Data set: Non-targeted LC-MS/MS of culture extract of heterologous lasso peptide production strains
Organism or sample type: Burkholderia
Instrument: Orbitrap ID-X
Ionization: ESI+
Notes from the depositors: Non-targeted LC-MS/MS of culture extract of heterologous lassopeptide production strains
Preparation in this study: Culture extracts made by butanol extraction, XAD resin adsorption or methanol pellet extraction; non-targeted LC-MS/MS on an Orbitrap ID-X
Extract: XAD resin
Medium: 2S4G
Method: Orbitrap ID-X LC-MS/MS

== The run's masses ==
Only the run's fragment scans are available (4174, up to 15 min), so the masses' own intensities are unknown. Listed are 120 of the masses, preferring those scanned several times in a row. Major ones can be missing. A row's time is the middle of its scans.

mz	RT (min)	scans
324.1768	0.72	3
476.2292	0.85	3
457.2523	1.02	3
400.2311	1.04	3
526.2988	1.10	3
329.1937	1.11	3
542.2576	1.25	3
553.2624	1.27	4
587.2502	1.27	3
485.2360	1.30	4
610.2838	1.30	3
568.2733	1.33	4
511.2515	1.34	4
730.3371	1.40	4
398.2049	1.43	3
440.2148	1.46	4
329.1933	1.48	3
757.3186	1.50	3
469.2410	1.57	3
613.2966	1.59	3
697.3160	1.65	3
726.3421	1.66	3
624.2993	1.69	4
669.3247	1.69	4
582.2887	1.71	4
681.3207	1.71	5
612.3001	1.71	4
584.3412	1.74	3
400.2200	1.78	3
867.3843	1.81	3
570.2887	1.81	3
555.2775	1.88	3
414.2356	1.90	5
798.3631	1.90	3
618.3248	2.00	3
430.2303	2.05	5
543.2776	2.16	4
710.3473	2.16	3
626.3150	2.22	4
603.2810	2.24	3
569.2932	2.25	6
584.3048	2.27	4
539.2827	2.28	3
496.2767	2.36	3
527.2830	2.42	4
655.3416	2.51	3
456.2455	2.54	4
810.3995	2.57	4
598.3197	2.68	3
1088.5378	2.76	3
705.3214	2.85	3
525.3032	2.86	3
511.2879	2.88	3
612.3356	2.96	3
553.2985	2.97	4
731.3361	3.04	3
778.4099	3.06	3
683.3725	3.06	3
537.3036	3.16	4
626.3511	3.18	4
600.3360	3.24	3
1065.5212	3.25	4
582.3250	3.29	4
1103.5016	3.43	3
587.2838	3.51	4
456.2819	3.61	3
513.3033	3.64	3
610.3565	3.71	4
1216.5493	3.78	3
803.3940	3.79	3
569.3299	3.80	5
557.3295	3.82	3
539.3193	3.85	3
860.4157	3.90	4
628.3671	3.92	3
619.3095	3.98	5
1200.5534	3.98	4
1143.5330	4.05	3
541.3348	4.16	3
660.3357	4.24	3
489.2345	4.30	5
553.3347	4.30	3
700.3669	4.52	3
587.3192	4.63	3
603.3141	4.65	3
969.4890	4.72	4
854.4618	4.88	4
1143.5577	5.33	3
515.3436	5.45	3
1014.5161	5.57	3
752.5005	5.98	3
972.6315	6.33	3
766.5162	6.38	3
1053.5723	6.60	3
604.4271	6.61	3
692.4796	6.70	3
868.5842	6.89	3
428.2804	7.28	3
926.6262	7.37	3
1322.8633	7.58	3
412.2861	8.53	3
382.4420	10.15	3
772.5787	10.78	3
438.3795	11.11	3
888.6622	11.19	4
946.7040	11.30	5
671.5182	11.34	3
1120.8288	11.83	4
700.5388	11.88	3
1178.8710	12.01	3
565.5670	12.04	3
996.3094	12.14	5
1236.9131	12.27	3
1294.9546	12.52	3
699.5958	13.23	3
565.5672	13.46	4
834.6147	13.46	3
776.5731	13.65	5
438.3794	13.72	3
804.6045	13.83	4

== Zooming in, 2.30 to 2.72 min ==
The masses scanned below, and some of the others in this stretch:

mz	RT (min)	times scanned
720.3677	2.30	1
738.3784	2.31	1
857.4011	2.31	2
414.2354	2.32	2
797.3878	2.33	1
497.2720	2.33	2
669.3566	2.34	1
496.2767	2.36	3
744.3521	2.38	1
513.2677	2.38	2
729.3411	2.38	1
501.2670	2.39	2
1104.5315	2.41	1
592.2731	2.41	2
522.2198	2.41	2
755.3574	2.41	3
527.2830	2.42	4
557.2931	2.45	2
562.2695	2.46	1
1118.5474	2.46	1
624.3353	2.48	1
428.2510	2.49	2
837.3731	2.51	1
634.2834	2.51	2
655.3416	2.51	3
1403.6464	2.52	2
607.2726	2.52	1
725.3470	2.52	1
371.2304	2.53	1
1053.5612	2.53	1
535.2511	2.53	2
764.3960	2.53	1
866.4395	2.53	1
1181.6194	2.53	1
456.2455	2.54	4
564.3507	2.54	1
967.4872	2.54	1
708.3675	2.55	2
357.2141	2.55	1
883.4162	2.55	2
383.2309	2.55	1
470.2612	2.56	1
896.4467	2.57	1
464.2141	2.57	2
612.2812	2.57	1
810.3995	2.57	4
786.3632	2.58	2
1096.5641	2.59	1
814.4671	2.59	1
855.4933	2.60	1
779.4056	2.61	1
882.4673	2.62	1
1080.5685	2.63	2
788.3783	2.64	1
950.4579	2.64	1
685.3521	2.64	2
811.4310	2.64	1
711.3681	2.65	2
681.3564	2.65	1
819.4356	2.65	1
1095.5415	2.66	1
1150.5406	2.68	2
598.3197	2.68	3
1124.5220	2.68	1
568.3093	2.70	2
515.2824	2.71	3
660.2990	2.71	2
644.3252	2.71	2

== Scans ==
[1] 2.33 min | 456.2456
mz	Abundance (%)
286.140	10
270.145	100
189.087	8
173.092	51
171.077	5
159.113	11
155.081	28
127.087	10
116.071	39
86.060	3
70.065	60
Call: Likely formula C20H33N5O7 ([M+H]+, ion C20H34N5O7+).
Fragment ions: 286.140 C12H20N3O5+ | 270.145 C12H20N3O4+ | 189.087 C7H13N2O4+ | 173.092 C7H13N2O3+ | 171.077 C7H11N2O3+ | 159.113 C7H15N2O2+ | 116.071 C5H10NO2+ | 70.065 C4H8N+

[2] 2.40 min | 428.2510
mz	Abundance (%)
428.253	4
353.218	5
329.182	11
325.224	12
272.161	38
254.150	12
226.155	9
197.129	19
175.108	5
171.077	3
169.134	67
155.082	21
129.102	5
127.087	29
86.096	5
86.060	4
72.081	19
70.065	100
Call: Likely formula C19H33N5O6 ([M+H]+, ion C19H34N5O6+). Class: Polypeptides.
Ranked candidates for C19H33N5O6 [M+H]+: CC(C)C(N)C(=O)NCC(=O)N1CCCC1C(=O)NC(C(=O)NCC(=O)O)C(C)C (in silico), p=0.15 | CC(C)C(N)C(=O)N1CCCC1C(=O)NCC(=O)NC(C(=O)NCC(=O)O)C(C)C, p=0.10 | something else, p=0.75
Fragment ions: 428.253 precursor | 353.218 C17H29N4O4+ (loss of C2H5NO2) | 329.182 C14H25N4O5+ (loss of C5H9NO) | 325.224 C16H29N4O3+ | 272.161 C12H22N3O4+ | 254.150 C12H20N3O3+ | 226.155 C11H20N3O2+ | 197.129 C10H17N2O2+ | 175.108 C7H15N2O3+ | 169.134 C9H17N2O+ | 129.102 C6H13N2O+ | 86.096 C5H12N+ | 72.081 C4H10N+ | 70.065 C4H8N+

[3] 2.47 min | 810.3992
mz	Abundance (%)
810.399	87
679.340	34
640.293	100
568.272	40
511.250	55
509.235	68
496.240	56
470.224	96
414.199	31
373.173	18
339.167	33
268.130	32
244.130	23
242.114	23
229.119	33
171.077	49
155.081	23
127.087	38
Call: Fragments with one fitting formula: 171.077 C7H11N2O3+.

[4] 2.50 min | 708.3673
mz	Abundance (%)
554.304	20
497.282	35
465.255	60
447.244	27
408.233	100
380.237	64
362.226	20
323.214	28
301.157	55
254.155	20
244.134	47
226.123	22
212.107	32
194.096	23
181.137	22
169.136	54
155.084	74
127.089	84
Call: Likely formula C31H49N9O10 ([M+H]+, ion C31H50N9O10+). This scan alone may not settle the call.
Fragment ions: 554.304 C23H40N9O7+ | 362.226 C12H28N9O4+ | 323.214 C10H27N8O4+ | 254.155 C17H20NO+ | 244.134 C15H18NO2+ | 226.123 C15H16NO+ | 212.107 C14H14NO+ | 194.096 C14H12N+

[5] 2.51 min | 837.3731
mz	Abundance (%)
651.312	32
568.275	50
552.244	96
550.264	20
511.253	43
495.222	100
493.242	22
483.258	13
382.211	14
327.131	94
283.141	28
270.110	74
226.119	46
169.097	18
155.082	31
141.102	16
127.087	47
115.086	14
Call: Fragments with one fitting formula: 169.097 C8H13N2O2+, 141.102 C7H13N2O+, 115.086 C5H11N2O+.

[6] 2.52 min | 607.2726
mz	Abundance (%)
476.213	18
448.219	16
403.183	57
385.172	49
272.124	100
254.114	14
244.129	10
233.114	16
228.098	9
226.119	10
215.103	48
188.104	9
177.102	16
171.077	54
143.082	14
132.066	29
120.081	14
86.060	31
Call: Likely formula C27H38N6O10 ([M+H]+, ion C27H39N6O10+). Class: Carboxylic acids and derivatives.
Ranked candidates for C27H38N6O10 [M+H]+: CC(O)C(NC(=O)CNC(=O)C1CC(O)CN1C(=O)C(Cc1ccccc1)NC(=O)CN)C(=O)N1CC(O)CC1C(=O)O (in silico), p=0.18 | something else, p=0.82
Fragment ions: 476.213 C22H30N5O7+ | 403.183 C16H27N4O8+ | 385.172 C16H25N4O7+ | 272.124 C11H18N3O5+ | 254.114 C11H16N3O4+ | 244.129 C10H18N3O4+ | 233.114 C9H17N2O5+ | 228.098 C9H14N3O4+ | 226.119 C10H16N3O3+ | 215.103 C9H15N2O4+ | 188.104 C7H14N3O3+ | 177.102 C10H13N2O+ | 171.077 C7H11N2O3+ | 143.082 C6H11N2O2+ | 132.066 C5H10NO3+ | 120.081 C8H10N+ | 86.060 C4H8NO+

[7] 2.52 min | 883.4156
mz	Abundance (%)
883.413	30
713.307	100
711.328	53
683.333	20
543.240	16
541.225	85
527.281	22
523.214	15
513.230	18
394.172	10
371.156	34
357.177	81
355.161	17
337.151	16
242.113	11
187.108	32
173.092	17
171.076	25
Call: Fragments with one fitting formula: 173.092 C7H13N2O3+, 171.076 C7H11N2O3+.

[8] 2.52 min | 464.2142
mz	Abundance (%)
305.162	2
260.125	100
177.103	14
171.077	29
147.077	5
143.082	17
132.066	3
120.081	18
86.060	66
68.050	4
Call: Likely formula C21H29N5O7 ([M+H]+, ion C21H30N5O7+). Class: Carboxylic acids and derivatives.
Ranked candidates for C21H29N5O7 [M+H]+: CC(NC(=O)CNC(=O)C1CC(O)CN1C(=O)C(Cc1ccccc1)NC(=O)CN)C(=O)O (in silico), p=0.22 | something else, p=0.78
Fragment ions: 260.125 C10H18N3O5+ | 177.103 C10H13N2O+ | 171.077 C7H11N2O3+ | 147.077 C5H11N2O3+ | 143.082 C6H11N2O2+ | 120.081 C8H10N+ | 86.060 C4H8NO+ | 68.050 C4H6N+

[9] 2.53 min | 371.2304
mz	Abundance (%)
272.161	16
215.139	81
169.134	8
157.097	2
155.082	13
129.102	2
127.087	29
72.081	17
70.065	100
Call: Likely formula C17H30N4O5 ([M+H]+, ion C17H31N4O5+). Class: Polypeptides.
Ranked candidates for C17H30N4O5 [M+H]+: CC(C)C(NC(=O)C1CCCN1C(=O)C(NC(=O)CN)C(C)C)C(=O)O (in silico), p=0.21 | something else, p=0.79
Fragment ions: 272.161 C12H22N3O4+ (loss of C5H9NO) | 215.139 C10H19N2O3+ | 169.134 C9H17N2O+ | 72.081 C4H10N+ | 70.065 C4H8N+

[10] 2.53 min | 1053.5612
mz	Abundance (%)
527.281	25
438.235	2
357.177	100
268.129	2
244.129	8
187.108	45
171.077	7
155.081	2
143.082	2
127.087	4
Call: Likely formula C23H38N6O8 ([2M+H]+, ion C46H77N12O16+). Another ion of the same compound would help confirm this.
Fragment ions: 244.129 C10H18N3O4+ | 187.108 C8H15N2O3+ | 171.077 C7H11N2O3+

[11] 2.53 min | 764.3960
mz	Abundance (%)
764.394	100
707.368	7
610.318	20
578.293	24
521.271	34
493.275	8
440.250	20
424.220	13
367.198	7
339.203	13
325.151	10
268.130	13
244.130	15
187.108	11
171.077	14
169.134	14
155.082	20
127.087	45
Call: Fragments with one fitting formula: 171.077 C7H11N2O3+, 169.134 C9H17N2O+.

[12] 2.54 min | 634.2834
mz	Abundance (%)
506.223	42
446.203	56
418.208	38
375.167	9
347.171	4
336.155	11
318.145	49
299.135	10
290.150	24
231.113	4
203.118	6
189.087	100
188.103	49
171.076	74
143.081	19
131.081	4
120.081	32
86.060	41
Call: Likely formula C28H39N7O10 ([M+H]+, ion C28H40N7O10+).
Fragment ions: 506.223 C23H32N5O8+ | 336.155 C16H22N3O5+ | 318.145 C16H20N3O4+ | 290.150 C15H20N3O3+ | 203.118 C12H15N2O+ | 189.087 C7H13N2O4+ | 188.103 C7H14N3O3+ | 171.076 C7H11N2O3+ | 143.081 C6H11N2O2+ | 120.081 C8H10N+ | 86.060 C4H8NO+

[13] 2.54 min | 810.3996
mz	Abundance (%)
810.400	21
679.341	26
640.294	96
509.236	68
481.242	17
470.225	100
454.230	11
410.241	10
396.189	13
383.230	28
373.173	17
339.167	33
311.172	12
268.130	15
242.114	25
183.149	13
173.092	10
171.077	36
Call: Fragments with one fitting formula: 173.092 C7H13N2O3+, 171.077 C7H11N2O3+.

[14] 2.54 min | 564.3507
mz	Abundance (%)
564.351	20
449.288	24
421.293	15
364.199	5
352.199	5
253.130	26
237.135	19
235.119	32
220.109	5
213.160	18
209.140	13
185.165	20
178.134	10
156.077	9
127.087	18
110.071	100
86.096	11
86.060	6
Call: Likely formula C27H45N7O6 ([M+H]+, ion C27H46N7O6+).
Fragment ions: 564.351 precursor | 449.288 C22H37N6O4+ | 421.293 C21H37N6O3+ | 364.199 C17H26N5O4+ | 352.199 C16H26N5O4+ | 253.130 C11H17N4O3+ | 237.135 C11H17N4O2+ | 235.119 C11H15N4O2+ | 220.109 C11H14N3O2+ | 213.160 C11H21N2O2+ | 209.140 C10H17N4O+ | 185.165 C10H21N2O+ | 178.134 C10H16N3+ | 156.077 C6H10N3O2+ | 110.071 C5H8N3+ | 86.096 C5H12N+ | 86.060 C4H8NO+

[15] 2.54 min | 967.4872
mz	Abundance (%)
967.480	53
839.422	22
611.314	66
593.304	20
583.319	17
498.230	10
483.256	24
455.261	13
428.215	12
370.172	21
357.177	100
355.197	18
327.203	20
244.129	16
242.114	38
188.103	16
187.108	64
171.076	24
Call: Likely formula C41H66N12O15 ([M+H]+, ion C41H67N12O15+).
Fragment ions: 967.480 precursor | 839.422 C31H59N12O15+ | 244.129 C10H18N3O4+ | 242.114 C10H16N3O4+ | 188.103 C7H14N3O3+ | 187.108 C8H15N2O3+ | 171.076 C7H11N2O3+

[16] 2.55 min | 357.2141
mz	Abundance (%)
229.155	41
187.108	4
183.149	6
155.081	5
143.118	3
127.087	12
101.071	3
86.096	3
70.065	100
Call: [M+H]+ of C16H28N4O5; a weak lead is CCC(C)C(NC(=O)C1CCCN1C(=O)CNC(=O)C(C)N)C(=O)O or something close to it. Class: Polypeptides.
Ranked candidates for C16H28N4O5 [M+H]+: CCC(C)C(NC(=O)C1CCCN1C(=O)CNC(=O)C(C)N)C(=O)O, p=0.24 | CC(C)CC(NC(=O)C1CCCN1C(=O)CNC(=O)C(C)N)C(=O)O (in silico), p=0.03 | something else, p=0.73
Fragment ions: 229.155 C11H21N2O3+ | 183.149 C10H19N2O+ | 70.065 C4H8N+

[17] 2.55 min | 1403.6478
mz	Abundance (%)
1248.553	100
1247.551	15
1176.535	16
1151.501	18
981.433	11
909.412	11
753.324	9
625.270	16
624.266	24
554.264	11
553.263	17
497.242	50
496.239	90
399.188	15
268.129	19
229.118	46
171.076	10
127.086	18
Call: Fragments with one fitting formula: 171.076 C7H11N2O3+.

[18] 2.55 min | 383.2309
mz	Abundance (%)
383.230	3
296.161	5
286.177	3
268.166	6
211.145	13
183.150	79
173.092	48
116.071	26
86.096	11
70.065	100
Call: Likely formula C18H30N4O5 ([M+H]+, ion C18H31N4O5+).
Ranked candidates for C18H30N4O5 [M+H]+: CCC(C)C(NC(=O)C1CCCN1)C(=O)NCC(=O)N1CCCC1C(=O)O (in silico), p=0.07 | CC(C)CC(NC(=O)C1CCCN1)C(=O)NCC(=O)N1CCCC1C(=O)O (in silico), p=0.06 | something else, p=0.87
Fragment ions: 383.230 precursor | 296.161 C14H22N3O4+ (loss of C4H9NO) | 268.166 C13H22N3O3+ | 211.145 C11H19N2O2+ | 183.150 C10H19N2O+ | 173.092 C7H13N2O3+ | 116.071 C5H10NO2+ | 86.096 C5H12N+ | 70.065 C4H8N+

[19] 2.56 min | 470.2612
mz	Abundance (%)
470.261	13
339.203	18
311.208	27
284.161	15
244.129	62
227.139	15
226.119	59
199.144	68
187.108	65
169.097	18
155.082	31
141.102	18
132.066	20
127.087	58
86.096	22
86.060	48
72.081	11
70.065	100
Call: Likely formula C21H35N5O7 ([M+H]+, ion C21H36N5O7+).
Fragment ions: 470.261 precursor | 339.203 C16H27N4O4+ | 311.208 C15H27N4O3+ | 284.161 C13H22N3O4+ | 244.129 C10H18N3O4+ | 227.139 C11H19N2O3+ | 226.119 C10H16N3O3+ | 199.144 C10H19N2O2+ | 187.108 C8H15N2O3+ | 169.097 C8H13N2O2+ | 141.102 C7H13N2O+ | 132.066 C5H10NO3+ | 86.096 C5H12N+ | 86.060 C4H8NO+ | 72.081 C4H10N+ | 70.065 C4H8N+

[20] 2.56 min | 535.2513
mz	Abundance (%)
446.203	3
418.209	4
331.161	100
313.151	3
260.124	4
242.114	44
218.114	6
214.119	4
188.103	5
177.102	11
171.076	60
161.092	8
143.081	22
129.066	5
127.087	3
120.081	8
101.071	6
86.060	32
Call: Likely formula C24H34N6O8 ([M+H]+, ion C24H35N6O8+). Class: Carboxylic acids and derivatives.
Ranked candidates for C24H34N6O8 [M+H]+: CC(NC(=O)C(C)NC(=O)CNC(=O)C1CC(O)CN1C(=O)C(Cc1ccccc1)NC(=O)CN)C(=O)O (in silico), p=0.19 | something else, p=0.81
Fragment ions: 331.161 C13H23N4O6+ | 260.124 C10H18N3O5+ | 242.114 C10H16N3O4+ | 218.114 C8H16N3O4+ | 188.103 C7H14N3O3+ | 177.102 C10H13N2O+ | 171.076 C7H11N2O3+ | 161.092 C6H13N2O3+ | 143.081 C6H11N2O2+ | 129.066 C5H9N2O2+ | 120.081 C8H10N+ | 101.071 C4H9N2O+ | 86.060 C4H8NO+

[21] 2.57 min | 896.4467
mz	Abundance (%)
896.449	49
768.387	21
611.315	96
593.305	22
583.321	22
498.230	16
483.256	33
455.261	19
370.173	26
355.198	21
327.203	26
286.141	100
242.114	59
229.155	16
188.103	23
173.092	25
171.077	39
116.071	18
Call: Fragments with one fitting formula: 173.092 C7H13N2O3+, 171.077 C7H11N2O3+, 116.071 C5H10NO2+.

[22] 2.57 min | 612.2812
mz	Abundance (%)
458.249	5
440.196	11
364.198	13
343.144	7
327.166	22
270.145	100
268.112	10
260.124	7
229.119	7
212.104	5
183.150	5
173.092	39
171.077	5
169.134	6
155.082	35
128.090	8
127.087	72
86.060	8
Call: Fragments with one fitting formula: 173.092 C7H13N2O3+, 171.077 C7H11N2O3+, 169.134 C9H17N2O+, 86.060 C4H8NO+.

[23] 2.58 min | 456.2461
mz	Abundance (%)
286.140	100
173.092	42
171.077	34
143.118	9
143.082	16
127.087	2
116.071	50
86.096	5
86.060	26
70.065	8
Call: Likely formula C20H33N5O7 ([M+H]+, ion C20H34N5O7+). Class: Carboxylic acids and derivatives.
Fragment ions: 286.140 C12H20N3O5+ | 173.092 C7H13N2O3+ | 171.077 C7H11N2O3+ | 143.118 C7H15N2O+ | 143.082 C6H11N2O2+ | 116.071 C5H10NO2+ | 86.096 C5H12N+ | 86.060 C4H8NO+ | 70.065 C4H8N+

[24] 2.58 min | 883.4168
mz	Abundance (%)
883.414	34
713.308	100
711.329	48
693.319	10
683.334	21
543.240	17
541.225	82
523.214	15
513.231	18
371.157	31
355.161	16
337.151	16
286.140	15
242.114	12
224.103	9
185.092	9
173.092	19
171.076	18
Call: Fragments with one fitting formula: 173.092 C7H13N2O3+, 171.076 C7H11N2O3+.

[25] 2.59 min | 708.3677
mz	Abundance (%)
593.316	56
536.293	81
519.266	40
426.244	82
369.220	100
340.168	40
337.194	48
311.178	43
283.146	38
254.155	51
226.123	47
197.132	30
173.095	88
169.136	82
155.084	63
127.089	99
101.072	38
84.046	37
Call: Likely formula C31H49N9O10 ([M+H]+, ion C31H50N9O10+).
Fragment ions: 337.194 C10H25N8O5+ | 311.178 C8H23N8O5+ | 254.155 C17H20NO+ | 226.123 C15H16NO+ | 197.132 C15H17+ | 173.095 C10H11N3+•

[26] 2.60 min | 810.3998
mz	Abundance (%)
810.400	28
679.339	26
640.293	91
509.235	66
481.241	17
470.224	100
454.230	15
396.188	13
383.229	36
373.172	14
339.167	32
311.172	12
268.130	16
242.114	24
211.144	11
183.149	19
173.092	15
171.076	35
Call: Fragments with one fitting formula: 173.092 C7H13N2O3+, 171.076 C7H11N2O3+.

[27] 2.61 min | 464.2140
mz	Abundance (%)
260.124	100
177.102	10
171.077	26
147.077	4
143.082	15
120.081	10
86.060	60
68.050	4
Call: Likely formula C21H29N5O7 ([M+H]+, ion C21H30N5O7+). Class: Carboxylic acids and derivatives.
Ranked candidates for C21H29N5O7 [M+H]+: CC(NC(=O)CNC(=O)C1CC(O)CN1C(=O)C(Cc1ccccc1)NC(=O)CN)C(=O)O (in silico), p=0.22 | something else, p=0.78
Fragment ions: 260.124 C10H18N3O5+ | 177.102 C10H13N2O+ | 171.077 C7H11N2O3+ | 147.077 C5H11N2O3+ | 143.082 C6H11N2O2+ | 120.081 C8H10N+ | 86.060 C4H8NO+ | 68.050 C4H6N+

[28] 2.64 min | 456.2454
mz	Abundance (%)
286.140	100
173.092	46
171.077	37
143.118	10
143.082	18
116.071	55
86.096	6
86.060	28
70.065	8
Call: Likely formula C20H33N5O7 ([M+H]+, ion C20H34N5O7+).
Fragment ions: 286.140 C12H20N3O5+ | 173.092 C7H13N2O3+ | 171.077 C7H11N2O3+ | 143.118 C7H15N2O+ | 143.082 C6H11N2O2+ | 116.071 C5H10NO2+ | 86.096 C5H12N+ | 86.060 C4H8NO+ | 70.065 C4H8N+

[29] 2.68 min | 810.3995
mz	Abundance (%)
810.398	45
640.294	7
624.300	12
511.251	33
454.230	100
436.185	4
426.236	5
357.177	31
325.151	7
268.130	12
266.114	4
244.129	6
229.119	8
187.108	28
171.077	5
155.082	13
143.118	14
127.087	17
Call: Ion formula probably C35H56N9O13+.
Fragment ions: 810.398 precursor | 266.114 C12H16N3O4+ | 244.129 C10H18N3O4+ | 229.119 C10H17N2O4+ | 187.108 C8H15N2O3+ | 171.077 C7H11N2O3+ | 143.118 C7H15N2O+

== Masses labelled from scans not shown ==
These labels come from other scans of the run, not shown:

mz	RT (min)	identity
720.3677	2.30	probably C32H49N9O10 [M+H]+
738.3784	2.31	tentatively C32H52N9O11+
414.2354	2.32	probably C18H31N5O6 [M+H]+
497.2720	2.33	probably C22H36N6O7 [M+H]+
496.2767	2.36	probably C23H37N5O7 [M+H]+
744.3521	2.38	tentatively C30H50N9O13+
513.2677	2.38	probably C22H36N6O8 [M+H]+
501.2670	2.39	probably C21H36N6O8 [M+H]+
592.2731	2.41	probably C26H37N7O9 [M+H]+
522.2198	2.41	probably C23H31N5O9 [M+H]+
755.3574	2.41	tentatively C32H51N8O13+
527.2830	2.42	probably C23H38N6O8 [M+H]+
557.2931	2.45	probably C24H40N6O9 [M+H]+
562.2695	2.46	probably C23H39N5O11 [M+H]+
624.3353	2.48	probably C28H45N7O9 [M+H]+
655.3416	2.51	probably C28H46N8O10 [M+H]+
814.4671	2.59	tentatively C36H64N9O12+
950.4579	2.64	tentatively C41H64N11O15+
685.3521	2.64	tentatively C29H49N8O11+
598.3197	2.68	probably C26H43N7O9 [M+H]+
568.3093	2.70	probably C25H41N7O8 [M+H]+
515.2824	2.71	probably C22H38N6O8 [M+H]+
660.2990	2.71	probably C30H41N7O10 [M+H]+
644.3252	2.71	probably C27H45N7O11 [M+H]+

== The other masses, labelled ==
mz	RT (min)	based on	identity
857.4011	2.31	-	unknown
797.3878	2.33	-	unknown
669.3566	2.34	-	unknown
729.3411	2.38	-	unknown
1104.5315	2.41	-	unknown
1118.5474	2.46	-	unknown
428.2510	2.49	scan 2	probably C19H33N5O6 [M+H]+
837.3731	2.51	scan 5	unknown
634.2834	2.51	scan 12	probably C28H39N7O10 [M+H]+
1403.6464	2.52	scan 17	unknown
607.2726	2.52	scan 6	probably C27H38N6O10 [M+H]+
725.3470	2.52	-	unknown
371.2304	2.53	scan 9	probably C17H30N4O5 [M+H]+
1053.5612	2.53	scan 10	probably C23H38N6O8 [2M+H]+
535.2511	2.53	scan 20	probably C24H34N6O8 [M+H]+
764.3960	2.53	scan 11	unknown
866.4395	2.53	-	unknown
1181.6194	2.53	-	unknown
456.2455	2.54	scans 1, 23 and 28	probably C20H33N5O7 [M+H]+
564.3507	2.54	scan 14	probably C27H45N7O6 [M+H]+
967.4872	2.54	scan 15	probably C41H66N12O15 [M+H]+
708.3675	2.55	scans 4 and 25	probably C31H49N9O10 [M+H]+
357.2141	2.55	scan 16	tentatively CCC(C)C(NC(=O)C1CCCN1C(=O)CNC(=O)C(C)N)C(=O)O or an isomer, C16H28N4O5 [M+H]+
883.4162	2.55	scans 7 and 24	unknown
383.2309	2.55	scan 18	probably C18H30N4O5 [M+H]+
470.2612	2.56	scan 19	probably C21H35N5O7 [M+H]+
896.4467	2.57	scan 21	unknown
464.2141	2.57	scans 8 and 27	probably C21H29N5O7 [M+H]+
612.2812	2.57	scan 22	unknown
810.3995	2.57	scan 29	tentatively C35H56N9O13+
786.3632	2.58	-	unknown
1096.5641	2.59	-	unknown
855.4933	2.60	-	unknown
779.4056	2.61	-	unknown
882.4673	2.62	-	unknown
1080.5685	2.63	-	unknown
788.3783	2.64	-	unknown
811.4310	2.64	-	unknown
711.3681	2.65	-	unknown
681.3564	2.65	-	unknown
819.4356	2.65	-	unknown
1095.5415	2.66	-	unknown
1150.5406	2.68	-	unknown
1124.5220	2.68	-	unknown